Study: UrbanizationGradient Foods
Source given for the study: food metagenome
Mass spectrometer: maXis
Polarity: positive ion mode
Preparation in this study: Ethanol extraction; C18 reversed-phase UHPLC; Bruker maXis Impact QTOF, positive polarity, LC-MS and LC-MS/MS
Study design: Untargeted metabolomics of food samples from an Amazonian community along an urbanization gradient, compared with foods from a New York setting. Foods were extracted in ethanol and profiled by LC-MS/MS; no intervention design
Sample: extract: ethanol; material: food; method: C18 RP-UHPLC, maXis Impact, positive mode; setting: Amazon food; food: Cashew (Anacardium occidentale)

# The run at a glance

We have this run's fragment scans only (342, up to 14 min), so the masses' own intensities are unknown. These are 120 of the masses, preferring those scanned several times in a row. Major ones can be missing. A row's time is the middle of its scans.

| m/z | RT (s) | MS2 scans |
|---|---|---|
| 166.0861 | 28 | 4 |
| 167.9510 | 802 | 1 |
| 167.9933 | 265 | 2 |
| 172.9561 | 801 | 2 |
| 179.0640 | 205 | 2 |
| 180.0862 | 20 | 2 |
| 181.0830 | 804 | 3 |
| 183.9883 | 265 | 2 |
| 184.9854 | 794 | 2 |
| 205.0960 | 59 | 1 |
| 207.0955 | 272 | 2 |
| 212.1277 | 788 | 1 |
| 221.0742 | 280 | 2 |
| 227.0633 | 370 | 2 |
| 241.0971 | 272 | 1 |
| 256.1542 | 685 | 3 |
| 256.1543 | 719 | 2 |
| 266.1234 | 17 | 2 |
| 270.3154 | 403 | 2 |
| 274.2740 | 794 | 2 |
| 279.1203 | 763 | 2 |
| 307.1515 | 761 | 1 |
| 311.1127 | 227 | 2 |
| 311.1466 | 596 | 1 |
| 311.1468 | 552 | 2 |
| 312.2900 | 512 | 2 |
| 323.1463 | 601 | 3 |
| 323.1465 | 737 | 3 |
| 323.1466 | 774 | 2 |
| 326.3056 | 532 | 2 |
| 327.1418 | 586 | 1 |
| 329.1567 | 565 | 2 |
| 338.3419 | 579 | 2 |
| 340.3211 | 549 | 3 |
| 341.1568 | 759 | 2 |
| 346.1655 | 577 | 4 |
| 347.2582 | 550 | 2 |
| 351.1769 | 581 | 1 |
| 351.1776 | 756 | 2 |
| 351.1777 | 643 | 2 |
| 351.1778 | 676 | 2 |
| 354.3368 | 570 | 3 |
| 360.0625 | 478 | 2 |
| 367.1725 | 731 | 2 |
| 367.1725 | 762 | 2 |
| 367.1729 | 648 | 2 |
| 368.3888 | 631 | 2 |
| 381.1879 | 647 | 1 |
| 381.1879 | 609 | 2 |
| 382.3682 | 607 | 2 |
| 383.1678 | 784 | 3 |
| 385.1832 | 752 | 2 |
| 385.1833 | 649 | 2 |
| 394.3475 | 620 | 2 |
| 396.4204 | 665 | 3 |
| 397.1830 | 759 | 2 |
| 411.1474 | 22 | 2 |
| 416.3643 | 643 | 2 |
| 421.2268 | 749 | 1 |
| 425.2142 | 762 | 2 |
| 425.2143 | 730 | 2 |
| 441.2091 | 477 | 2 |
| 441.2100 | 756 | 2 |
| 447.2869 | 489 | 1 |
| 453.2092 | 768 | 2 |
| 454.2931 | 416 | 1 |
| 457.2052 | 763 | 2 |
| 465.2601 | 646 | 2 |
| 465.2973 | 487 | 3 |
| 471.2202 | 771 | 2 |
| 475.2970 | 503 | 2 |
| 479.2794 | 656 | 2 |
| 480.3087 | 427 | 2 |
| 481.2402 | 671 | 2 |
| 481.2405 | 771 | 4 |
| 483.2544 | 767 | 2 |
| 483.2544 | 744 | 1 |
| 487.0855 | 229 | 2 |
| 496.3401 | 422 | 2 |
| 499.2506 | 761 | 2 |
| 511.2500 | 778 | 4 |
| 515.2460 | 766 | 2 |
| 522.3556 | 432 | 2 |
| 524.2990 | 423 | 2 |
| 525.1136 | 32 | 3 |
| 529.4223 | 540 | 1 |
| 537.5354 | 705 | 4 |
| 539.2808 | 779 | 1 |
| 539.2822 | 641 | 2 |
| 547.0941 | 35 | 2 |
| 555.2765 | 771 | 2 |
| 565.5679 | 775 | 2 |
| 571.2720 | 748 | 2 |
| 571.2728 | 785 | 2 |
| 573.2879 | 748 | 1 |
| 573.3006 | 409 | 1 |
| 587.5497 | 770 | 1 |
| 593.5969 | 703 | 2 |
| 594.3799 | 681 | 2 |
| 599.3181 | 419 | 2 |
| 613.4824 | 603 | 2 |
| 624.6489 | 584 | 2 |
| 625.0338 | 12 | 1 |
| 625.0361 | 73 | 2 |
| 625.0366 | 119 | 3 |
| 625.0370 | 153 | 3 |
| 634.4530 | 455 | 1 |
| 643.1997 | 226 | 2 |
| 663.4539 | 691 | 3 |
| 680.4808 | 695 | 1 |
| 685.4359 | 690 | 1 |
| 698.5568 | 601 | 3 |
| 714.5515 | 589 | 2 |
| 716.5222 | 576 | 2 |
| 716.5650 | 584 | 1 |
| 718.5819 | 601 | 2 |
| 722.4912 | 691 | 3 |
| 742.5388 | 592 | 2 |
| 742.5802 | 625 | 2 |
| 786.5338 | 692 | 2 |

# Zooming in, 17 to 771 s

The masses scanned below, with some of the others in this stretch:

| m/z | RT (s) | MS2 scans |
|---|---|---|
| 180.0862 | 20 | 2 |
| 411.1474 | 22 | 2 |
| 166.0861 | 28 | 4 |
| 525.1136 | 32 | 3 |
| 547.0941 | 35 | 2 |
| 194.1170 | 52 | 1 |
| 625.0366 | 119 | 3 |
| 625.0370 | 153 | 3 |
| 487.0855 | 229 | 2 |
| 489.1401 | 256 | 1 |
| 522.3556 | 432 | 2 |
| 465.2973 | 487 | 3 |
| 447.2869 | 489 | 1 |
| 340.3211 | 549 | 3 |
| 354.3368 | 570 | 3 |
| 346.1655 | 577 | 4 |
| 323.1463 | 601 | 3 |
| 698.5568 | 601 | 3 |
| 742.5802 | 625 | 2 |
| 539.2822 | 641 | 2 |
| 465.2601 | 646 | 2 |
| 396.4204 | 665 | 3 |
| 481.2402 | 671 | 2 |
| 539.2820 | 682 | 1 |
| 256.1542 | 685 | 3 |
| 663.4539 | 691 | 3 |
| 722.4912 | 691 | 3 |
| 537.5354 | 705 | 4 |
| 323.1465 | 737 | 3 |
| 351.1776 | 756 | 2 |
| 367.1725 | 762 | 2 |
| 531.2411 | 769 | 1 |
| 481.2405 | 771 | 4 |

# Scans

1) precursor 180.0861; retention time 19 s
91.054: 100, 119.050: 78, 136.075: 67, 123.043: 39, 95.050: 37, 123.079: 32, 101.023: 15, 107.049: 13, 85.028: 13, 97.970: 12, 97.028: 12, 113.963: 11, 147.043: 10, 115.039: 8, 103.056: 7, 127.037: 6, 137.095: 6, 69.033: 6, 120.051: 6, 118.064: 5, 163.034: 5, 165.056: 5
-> No confident match or formula.

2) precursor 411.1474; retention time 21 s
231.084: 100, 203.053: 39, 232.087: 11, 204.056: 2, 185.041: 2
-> Mass differences fit C6H12O6 to 231.084. Ranked ion formulas (unconfirmed): C20H27O7S+, score 0.34.

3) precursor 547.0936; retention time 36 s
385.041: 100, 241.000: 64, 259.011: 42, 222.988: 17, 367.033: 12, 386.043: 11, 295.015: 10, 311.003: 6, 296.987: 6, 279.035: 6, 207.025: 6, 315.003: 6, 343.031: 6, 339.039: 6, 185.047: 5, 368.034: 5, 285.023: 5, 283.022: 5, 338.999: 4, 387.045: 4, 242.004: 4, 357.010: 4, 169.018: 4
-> Mass differences fit C6H10O5 to 385.041, C12H20O10 to 222.988.

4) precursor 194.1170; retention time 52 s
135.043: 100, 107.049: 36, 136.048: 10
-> Mass differences fit C3H9N to 135.043. Composition C11H16NO2+; not identified further.

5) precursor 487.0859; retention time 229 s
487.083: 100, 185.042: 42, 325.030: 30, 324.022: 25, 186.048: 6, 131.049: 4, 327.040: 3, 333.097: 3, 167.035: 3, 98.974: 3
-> [M+Na]+ of C21H20O12; a weak lead is Hyperoside, O=c1c(OC2OC(CO)C(O)C(O)C2O)c(-c2ccc(O)c(O)c2)oc2cc(O)cc(O)c12 or something close to it. Class: Flavonoids.

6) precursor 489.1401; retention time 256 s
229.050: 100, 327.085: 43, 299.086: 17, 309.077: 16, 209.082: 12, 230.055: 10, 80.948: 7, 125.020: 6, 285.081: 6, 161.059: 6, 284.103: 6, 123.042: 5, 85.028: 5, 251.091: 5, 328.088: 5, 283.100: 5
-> Mass differences fit C6H10O5 to 327.085, C6H12O6 to 309.077. Small ions: 85.028 C4H5O2+.

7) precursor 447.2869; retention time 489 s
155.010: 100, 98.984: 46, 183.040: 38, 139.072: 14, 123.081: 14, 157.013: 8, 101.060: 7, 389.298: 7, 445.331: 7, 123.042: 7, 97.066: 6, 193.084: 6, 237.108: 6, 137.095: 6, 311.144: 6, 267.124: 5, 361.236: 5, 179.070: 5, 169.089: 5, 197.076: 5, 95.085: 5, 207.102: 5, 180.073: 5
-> A weak lead: LPA 20:1, C23H45O7P, [M+H-H2O]+. This ion alone may not settle the call.

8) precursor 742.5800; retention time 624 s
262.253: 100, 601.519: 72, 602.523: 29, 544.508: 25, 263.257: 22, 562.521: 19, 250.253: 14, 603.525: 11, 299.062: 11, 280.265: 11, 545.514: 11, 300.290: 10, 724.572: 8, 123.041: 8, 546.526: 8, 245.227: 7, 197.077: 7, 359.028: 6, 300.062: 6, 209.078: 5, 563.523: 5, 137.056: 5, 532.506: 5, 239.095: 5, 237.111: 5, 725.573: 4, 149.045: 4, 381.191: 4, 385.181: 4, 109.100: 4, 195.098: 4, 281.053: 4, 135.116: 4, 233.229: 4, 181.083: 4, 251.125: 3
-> C42H80NO9+; most likely C42H79NO9 as [M+H]+. No structure assigned. Class: Sphingolipids.

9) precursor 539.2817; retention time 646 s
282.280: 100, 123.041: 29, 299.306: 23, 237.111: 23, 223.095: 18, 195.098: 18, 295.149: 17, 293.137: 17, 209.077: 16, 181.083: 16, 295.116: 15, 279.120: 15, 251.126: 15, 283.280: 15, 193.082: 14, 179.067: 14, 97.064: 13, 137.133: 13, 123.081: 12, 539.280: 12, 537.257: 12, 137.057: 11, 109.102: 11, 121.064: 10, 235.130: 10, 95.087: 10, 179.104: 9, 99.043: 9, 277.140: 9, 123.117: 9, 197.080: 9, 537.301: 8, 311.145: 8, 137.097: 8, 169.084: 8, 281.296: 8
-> Small ions: 137.133 C10H17+, 137.097 C9H13O+, 123.117 C9H15+.

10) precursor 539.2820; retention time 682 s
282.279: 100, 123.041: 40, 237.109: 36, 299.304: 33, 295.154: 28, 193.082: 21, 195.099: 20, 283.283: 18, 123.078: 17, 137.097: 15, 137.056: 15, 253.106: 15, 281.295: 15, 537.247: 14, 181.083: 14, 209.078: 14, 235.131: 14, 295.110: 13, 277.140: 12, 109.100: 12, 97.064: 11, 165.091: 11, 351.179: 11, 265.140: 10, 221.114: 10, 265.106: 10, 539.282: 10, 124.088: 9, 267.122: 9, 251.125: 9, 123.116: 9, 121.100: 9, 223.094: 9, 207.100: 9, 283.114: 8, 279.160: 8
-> Small ions: 165.091 C10H13O2+, 123.116 C9H15+, 121.100 C9H13+.

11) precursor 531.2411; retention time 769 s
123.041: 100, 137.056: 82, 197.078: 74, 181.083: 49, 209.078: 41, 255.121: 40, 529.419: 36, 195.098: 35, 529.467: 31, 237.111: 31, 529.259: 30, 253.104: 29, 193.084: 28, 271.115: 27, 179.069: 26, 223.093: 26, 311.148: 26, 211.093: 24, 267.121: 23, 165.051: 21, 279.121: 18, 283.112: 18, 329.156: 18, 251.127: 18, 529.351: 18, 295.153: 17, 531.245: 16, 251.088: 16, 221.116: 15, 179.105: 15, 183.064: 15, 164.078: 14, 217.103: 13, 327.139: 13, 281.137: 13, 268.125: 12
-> Ranked ion formulas (unconfirmed): C23H40NaO12+, score 0.11.

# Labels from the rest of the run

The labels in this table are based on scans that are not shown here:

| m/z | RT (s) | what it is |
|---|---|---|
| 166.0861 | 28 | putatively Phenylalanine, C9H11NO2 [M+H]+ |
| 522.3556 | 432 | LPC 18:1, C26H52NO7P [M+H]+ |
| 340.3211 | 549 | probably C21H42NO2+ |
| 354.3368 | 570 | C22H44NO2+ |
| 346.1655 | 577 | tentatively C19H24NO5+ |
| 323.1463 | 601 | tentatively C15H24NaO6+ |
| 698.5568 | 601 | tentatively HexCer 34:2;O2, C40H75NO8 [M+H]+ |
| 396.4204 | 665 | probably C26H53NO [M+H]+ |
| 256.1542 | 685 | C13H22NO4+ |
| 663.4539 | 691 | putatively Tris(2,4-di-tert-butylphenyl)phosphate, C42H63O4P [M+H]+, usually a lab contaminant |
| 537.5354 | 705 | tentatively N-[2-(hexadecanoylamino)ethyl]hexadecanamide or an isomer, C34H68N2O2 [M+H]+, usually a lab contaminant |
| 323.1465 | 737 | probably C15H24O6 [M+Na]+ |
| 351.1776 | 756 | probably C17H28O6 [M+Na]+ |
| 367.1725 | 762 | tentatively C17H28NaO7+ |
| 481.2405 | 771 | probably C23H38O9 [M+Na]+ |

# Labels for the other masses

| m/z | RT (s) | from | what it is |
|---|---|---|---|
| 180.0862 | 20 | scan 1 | no label |
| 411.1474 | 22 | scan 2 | no label |
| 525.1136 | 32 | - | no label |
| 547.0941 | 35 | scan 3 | no label |
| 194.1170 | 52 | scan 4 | C11H16NO2+ |
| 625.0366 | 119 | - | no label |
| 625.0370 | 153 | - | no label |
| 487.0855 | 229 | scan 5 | tentatively Hyperoside or an isomer, C21H20O12 [M+Na]+ |
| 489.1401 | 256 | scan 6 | no label |
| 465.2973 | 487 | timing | probably [M+H]+ of the molecule that gives 447.2869 (tentatively LPA 20:1) |
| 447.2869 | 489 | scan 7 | tentatively LPA 20:1, C23H45O7P [M+H-H2O]+ |
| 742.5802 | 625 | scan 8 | probably C42H79NO9 [M+H]+ |
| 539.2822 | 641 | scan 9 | no label |
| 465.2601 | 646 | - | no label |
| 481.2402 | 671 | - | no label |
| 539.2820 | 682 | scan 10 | no label |
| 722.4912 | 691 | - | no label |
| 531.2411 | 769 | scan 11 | no label |

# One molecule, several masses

- At 489 s, 2 masses probably come from one molecule, tentatively LPA 20:1 (C23H45O7P): 447.2869 [M+H-H2O]+ and 465.2973 [M+H]+.